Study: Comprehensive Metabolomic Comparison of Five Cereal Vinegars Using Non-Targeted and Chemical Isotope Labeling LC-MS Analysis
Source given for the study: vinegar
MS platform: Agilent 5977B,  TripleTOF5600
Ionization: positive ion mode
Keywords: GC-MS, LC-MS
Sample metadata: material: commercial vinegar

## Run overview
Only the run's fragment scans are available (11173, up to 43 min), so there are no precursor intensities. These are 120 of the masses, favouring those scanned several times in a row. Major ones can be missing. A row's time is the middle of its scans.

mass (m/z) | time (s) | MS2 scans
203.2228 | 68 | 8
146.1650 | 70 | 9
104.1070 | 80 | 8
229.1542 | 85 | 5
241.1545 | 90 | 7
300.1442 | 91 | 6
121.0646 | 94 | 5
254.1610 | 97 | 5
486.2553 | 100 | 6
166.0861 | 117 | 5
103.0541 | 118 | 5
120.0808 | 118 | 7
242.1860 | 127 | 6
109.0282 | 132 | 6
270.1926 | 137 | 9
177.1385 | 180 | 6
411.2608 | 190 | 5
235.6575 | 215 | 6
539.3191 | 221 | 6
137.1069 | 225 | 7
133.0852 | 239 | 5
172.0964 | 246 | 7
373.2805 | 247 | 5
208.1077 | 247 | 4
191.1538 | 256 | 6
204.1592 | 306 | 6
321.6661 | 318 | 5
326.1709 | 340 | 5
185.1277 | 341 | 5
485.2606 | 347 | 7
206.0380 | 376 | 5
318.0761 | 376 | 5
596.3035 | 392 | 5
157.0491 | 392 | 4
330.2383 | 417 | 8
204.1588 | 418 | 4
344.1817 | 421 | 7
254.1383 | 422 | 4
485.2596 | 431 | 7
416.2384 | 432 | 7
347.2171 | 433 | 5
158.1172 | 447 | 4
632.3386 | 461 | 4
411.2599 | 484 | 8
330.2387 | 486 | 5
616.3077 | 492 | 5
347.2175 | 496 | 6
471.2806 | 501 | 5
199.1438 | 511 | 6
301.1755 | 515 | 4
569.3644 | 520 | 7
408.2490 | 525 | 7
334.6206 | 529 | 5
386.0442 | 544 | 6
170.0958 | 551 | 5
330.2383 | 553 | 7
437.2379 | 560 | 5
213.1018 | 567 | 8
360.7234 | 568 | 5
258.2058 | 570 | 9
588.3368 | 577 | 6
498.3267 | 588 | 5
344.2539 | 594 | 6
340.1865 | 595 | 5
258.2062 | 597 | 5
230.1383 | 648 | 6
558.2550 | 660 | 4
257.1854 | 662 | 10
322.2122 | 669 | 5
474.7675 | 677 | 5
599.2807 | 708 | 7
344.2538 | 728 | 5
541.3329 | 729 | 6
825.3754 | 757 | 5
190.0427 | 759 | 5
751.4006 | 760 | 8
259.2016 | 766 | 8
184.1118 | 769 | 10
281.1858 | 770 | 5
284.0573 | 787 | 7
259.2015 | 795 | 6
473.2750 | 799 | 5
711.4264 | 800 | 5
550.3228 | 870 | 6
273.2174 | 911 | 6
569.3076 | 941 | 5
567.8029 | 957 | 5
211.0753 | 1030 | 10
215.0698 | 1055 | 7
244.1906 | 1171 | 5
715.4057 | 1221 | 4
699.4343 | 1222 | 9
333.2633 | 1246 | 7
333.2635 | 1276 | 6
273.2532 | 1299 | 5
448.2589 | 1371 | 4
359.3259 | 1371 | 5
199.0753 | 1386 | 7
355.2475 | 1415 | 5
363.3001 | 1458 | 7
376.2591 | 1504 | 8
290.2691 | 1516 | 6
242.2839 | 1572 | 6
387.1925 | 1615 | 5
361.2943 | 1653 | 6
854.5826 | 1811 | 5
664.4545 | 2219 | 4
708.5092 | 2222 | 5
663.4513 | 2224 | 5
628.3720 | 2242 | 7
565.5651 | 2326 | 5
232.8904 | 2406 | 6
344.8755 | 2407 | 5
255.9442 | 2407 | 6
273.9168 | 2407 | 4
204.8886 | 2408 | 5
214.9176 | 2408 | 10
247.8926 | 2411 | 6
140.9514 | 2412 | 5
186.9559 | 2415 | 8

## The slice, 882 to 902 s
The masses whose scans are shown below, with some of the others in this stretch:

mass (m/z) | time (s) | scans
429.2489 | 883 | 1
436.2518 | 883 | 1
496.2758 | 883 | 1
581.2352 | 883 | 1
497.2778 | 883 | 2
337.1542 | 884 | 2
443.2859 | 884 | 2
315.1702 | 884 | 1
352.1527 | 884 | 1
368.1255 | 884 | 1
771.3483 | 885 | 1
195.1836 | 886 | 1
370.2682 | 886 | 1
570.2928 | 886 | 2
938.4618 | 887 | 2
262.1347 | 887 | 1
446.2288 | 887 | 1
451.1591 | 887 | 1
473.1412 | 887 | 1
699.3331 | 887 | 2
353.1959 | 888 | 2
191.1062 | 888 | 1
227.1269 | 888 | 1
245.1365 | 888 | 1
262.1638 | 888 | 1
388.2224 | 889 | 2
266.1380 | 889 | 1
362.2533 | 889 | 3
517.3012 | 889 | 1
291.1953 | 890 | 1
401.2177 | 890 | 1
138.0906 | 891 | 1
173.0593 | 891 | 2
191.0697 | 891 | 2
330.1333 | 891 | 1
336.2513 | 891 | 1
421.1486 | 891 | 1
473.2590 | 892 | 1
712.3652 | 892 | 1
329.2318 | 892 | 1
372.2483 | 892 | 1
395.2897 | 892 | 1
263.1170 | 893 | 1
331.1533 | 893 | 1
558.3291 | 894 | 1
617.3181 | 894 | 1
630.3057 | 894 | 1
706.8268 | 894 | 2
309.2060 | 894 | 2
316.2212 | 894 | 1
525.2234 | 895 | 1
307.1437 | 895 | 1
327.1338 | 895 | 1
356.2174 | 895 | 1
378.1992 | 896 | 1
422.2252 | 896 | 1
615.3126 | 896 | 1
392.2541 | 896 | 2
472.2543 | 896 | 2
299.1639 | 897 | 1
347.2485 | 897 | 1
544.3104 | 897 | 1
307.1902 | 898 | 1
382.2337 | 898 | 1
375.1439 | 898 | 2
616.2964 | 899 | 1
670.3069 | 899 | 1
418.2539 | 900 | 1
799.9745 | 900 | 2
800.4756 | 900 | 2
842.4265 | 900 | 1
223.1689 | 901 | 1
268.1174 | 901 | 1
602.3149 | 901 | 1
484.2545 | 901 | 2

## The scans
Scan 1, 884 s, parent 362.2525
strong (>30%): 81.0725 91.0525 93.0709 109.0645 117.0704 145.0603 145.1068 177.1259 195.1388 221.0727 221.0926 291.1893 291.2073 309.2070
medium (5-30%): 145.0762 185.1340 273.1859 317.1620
Tentative composition C18H36NO6+. The call may need more than this one scan. Some main peaks are unassigned, so the spectrum may be mixed.

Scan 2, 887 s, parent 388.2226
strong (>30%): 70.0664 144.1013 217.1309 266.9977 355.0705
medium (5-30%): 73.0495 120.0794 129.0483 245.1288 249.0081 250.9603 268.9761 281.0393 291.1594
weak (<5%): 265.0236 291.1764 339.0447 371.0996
C21H30N3O4+; most likely C21H29N3O4 as [M+H]+. No structure assigned. Confidence 0.97. Class: Carboxylic acids and derivatives.
Ranked candidates for C21H29N3O4 [M+H]+:
  17% CCOC(=O)C1CCCN1C(=O)C(Cc1ccccc1)NC(=O)C1CCCN1 (in silico)
  83% none of these

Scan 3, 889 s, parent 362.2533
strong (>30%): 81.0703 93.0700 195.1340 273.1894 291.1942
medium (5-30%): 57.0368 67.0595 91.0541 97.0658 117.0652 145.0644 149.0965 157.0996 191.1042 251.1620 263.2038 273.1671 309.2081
Tentative composition C18H36NO6+. Confidence 0.57.
Ranked candidates for C18H32O6 [M+NH4]+:
  31% delta14-10-PhytoF, CCC(O)C=CC1OC(C(O)CCCCCCCC(=O)O)CC1O
  7% delta14-9-PhytoF, CCC(O)C=CC(O)C1CC(O)C(CCCCCCCC(=O)O)O1
  6% FA 18:2+4O, CCC(O)C1CC(O)C(C=CC(O)CCCCCCCC(=O)O)O1
  4% 2,3-dinor-TXB1, CCCCCC(O)C=CC1OC(O)CC(O)C1CCCCC(=O)O
  3% delta10-13-PhytoF, CCC1OC(C(O)C=CC(O)CCCCCCCC(=O)O)CC1O
  49% none of these

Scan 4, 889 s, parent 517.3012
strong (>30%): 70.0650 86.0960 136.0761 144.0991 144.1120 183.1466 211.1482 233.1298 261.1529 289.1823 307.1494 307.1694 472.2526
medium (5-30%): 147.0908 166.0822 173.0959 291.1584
Low-mass fragments fit 86.0960 C5H12N+, 70.0650 C4H8N+.

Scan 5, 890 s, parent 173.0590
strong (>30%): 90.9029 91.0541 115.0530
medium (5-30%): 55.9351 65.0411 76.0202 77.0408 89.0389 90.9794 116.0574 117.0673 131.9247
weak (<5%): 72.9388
The ion is C11H9O2+. Another ion of the same compound would help confirm this.

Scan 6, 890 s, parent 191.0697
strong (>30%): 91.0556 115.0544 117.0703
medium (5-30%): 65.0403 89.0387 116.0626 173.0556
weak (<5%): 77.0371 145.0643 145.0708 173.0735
Formula only (level 4): ion C11H11O3+; adduct uncertain.

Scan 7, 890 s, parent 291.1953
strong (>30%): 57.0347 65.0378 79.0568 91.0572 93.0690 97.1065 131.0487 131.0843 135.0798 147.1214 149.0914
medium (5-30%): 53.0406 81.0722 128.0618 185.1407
Low-mass fragments fit 57.0347 C3H5O+.

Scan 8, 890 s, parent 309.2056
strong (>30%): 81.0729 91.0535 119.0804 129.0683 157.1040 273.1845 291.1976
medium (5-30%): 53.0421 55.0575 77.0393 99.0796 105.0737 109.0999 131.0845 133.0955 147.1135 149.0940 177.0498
Mass differences fit H2O to 291.1976, 2 H2O to 273.1845. The ion is C18H29O4+.

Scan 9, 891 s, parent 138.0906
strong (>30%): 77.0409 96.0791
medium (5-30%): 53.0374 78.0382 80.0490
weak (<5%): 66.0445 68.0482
C8H12NO+; most likely C8H11NO as [M+H]+. No structure assigned. Some main peaks are unassigned, so the spectrum may be mixed.

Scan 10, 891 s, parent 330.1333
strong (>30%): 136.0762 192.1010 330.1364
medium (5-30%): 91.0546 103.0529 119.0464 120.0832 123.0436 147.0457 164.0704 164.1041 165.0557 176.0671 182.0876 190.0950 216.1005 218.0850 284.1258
Likely O=C(O)C(Cc1ccccc1)NC(Cc1ccc(O)cc1)C(=O)O or a close isomer (C18H19NO5, [M+H]+). Confidence 0.73. Class: Carboxylic acids and derivatives.
Ranked candidates for C18H19NO5 [M+H]+:
  27% O=C(O)C(Cc1ccccc1)NC(Cc1ccc(O)cc1)C(=O)O
  17% Beta-phenyllactoyl-tyr-oh, O=C(NC(Cc1ccc(O)cc1)C(=O)O)C(O)Cc1ccccc1
  4% COc1ccc(CC(=O)NC(Cc2ccc(O)cc2)C(=O)O)cc1
  52% none of these

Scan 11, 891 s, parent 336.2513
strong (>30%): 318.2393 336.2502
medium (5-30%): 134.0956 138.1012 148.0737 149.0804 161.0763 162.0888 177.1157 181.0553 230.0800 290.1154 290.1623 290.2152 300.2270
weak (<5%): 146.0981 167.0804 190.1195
Formula candidates: C18H35NNaO3+ 0.09.

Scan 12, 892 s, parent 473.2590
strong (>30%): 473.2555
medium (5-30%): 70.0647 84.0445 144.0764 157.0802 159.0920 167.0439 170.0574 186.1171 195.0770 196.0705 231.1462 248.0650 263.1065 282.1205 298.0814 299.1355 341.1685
Low-mass fragments fit 144.0764 C5H10N3O2+, 84.0445 C4H6NO+, 70.0647 C4H8N+.

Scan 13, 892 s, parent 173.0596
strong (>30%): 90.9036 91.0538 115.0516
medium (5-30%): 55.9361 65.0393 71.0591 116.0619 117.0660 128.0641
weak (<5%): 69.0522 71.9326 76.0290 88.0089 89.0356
The ion is C11H9O2+. Another ion of the same compound would help confirm this. Some main peaks are unassigned, so the spectrum may be mixed.

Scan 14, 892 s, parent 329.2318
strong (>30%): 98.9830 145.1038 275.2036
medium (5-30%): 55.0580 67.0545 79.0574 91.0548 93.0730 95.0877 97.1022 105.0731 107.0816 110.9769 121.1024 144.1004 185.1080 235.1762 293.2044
C18H33O5+; most likely C18H32O5 as [M+H]+. No structure assigned. Some main peaks are unassigned, so the spectrum may be mixed.

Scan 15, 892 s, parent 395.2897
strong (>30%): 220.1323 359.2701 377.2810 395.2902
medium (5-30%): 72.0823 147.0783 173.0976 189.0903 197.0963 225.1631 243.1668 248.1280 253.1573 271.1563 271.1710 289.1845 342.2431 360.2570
Mass differences fit H2O to 377.2810, 2 H2O to 359.2701. Tentative composition C22H39N2O4+. Confidence 0.86.

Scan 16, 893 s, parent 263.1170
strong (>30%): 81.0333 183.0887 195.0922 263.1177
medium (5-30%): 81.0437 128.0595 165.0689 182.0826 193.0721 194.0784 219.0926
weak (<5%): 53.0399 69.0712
Formula candidates: C9H19N4O3S+ 0.15.

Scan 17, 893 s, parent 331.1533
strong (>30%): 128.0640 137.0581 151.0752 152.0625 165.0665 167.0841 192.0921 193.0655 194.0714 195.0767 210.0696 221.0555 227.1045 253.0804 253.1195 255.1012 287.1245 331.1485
The ion is C19H23O5+.

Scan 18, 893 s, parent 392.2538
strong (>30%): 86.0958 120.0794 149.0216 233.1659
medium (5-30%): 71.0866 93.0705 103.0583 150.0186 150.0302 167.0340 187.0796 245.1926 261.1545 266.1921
C21H34N3O4+; most likely C21H33N3O4 as [M+H]+. No structure assigned. Confidence 0.98.
Ranked candidates for C21H33N3O4 [M+H]+:
  4% Phe-Leu-Ile, CCC(C)C(NC(=O)C(CC(C)C)NC(=O)C(N)Cc1ccccc1)C(=O)O
  4% Phe-Ile-Leu, CCC(C)C(NC(=O)C(N)Cc1ccccc1)C(=O)NC(CC(C)C)C(=O)O
  4% Ile-Phe-Ile, CCC(C)C(N)C(=O)NC(Cc1ccccc1)C(=O)NC(C(=O)O)C(C)CC
  4% Leu-Phe-Leu, CC(C)CC(N)C(=O)NC(Cc1ccccc1)C(=O)NC(CC(C)C)C(=O)O
  84% none of these

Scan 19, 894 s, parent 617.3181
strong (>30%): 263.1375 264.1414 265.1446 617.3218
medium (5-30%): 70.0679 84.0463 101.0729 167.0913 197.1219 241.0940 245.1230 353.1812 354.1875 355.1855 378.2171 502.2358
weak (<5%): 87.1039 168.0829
C30H43N6O8+; most likely C30H42N6O8 as [M+H]+. No structure assigned. What was isolated is the M+2 isotope of that ion. Confidence 0.79.

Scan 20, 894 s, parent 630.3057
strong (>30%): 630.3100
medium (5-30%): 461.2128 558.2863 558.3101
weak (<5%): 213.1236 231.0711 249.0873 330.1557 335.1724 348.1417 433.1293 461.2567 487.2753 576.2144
C38H40N5O4+; most likely C19H18N2O2 as [2M+NH4]+. No structure assigned. Another ion of the same compound would help confirm this. Confidence 0.92.

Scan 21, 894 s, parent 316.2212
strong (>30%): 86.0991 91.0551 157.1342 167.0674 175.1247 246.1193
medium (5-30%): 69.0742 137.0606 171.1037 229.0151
Low-mass fragments fit 91.0551 C7H7+.

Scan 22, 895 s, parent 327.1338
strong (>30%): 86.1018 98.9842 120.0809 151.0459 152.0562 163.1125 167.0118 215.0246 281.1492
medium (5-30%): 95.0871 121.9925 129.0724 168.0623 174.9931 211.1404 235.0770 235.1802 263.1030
Low-mass fragments fit 163.1125 C11H15O+, 120.0809 C8H10N+.

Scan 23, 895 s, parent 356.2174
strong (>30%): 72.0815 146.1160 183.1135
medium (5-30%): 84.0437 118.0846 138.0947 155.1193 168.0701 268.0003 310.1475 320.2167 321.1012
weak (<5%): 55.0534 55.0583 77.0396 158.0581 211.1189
The ion is C17H30N3O5+. Confidence 0.96.

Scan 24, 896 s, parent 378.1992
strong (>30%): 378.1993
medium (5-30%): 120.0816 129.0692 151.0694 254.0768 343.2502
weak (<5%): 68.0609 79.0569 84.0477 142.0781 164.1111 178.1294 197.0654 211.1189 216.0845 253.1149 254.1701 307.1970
The ion is C17H29N3NaO5+. Another ion of the same compound would help confirm this.

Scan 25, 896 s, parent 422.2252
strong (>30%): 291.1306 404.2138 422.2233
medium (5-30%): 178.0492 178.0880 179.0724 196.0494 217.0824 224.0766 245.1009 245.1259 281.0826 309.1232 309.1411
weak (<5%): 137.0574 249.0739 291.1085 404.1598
Formula candidates: C19H33N3NaO6+ 0.10.

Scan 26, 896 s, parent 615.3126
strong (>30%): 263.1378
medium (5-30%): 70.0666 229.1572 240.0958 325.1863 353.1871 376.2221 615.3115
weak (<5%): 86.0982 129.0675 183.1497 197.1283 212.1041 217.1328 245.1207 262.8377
C30H43N6O8+; most likely C30H42N6O8 as [M+H]+. No structure assigned. Confidence 0.92.

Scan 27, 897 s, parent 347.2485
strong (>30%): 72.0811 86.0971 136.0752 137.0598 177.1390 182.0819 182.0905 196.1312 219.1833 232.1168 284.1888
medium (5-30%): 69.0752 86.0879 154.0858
Low-mass fragments fit 86.0971 C5H12N+, 72.0811 C4H10N+.

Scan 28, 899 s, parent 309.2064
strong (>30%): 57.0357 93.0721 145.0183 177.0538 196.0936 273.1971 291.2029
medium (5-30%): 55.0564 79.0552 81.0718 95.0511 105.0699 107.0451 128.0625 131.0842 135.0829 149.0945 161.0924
Tentative composition C18H29O4+. Some main peaks are unassigned, so the spectrum may be mixed.

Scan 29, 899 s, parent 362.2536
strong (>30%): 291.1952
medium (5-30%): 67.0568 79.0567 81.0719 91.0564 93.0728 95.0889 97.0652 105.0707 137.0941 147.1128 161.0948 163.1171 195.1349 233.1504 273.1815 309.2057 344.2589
Tentative composition C18H36NO6+. Some main peaks are unassigned, so the spectrum may be mixed.

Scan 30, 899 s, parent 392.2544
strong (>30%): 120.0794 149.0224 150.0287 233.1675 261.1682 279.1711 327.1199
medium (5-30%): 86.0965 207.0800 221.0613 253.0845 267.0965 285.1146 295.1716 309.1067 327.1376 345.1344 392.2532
Tentative composition C21H34N3O4+.

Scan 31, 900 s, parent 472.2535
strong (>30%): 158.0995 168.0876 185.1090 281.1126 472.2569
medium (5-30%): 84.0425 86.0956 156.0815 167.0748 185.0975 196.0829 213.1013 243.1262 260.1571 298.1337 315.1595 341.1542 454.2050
Low-mass fragments fit 156.0815 C11H10N+, 86.0956 C5H12N+.

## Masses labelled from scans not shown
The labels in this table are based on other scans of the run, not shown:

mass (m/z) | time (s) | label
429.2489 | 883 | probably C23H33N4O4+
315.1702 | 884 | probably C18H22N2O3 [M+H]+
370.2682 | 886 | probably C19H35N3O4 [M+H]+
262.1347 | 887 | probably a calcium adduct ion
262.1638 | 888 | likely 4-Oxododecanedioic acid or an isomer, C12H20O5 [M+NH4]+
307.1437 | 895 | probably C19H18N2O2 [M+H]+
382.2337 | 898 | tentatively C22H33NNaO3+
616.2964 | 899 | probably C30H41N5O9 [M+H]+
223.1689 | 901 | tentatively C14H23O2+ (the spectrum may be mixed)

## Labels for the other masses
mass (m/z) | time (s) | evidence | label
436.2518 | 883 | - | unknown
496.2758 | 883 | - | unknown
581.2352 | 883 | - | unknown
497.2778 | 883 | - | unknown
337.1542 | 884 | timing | probably [M+Na]+ of the molecule that gives 315.1702 (C18H22N2O3)
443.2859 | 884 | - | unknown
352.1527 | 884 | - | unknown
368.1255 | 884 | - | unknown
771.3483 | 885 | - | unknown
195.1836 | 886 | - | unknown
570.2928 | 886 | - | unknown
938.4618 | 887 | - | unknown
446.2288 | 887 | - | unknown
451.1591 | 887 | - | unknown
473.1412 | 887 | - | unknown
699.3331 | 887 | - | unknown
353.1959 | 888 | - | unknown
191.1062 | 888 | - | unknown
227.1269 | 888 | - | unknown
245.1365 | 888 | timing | probably [M+H]+ of the molecule that gives 262.1638 (likely 4-Oxododecanedioic acid or an isomer)
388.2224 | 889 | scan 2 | probably C21H29N3O4 [M+H]+
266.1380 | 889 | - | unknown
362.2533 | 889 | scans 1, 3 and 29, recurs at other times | tentatively C18H36NO6+ (the spectrum may be mixed) (perhaps background, or a peak's tail)
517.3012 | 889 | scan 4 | unknown
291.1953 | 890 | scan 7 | unknown
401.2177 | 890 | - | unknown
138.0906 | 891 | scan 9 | probably C8H11NO [M+H]+ (the spectrum may be mixed)
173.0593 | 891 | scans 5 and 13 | probably C11H9O2+
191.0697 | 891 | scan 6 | C11H11O3+
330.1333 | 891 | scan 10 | likely O=C(O)C(Cc1ccccc1)NC(Cc1ccc(O)cc1)C(=O)O or an isomer, C18H19NO5 [M+H]+
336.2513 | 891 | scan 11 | unknown
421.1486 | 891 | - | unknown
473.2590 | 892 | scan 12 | unknown
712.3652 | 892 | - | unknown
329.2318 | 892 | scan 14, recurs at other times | probably C18H32O5 [M+H]+ (the spectrum may be mixed) (perhaps background, or a peak's tail)
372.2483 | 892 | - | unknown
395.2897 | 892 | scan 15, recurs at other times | tentatively C22H39N2O4+ (perhaps background, or a peak's tail)
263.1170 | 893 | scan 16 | unknown
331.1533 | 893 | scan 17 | probably C19H23O5+
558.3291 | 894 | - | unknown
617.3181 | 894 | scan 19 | perhaps an isotope peak of C30H43N6O8+
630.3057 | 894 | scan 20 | probably C19H18N2O2 [2M+NH4]+
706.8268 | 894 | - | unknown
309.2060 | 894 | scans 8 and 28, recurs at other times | probably C18H29O4+ (perhaps background, or a peak's tail)
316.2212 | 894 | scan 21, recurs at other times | unknown (perhaps background, or a peak's tail)
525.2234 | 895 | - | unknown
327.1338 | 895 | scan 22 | unknown
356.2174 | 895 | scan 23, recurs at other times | C17H30N3O5+ (perhaps background, or a peak's tail)
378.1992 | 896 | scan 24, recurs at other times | probably C17H29N3NaO5+ (perhaps background, or a peak's tail)
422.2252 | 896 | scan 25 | unknown
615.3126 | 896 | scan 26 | probably C30H42N6O8 [M+H]+
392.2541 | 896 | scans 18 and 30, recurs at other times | probably C21H33N3O4 [M+H]+ (perhaps background, or a peak's tail)
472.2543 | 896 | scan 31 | unknown
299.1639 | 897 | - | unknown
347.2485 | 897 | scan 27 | unknown
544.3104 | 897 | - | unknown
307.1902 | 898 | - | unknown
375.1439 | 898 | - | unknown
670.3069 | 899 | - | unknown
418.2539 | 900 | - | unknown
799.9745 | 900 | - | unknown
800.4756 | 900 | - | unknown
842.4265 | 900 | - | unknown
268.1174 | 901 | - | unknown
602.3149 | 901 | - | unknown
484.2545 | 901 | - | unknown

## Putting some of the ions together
- At 884 s, 2 masses probably come from one molecule, C18H22N2O3: 315.1702 [M+H]+ and 337.1542 [M+Na]+.
- At 888 s, 2 masses probably come from one molecule, likely 4-Oxododecanedioic acid or an isomer (C12H20O5): 262.1638 [M+NH4]+ and 245.1365 [M+H]+.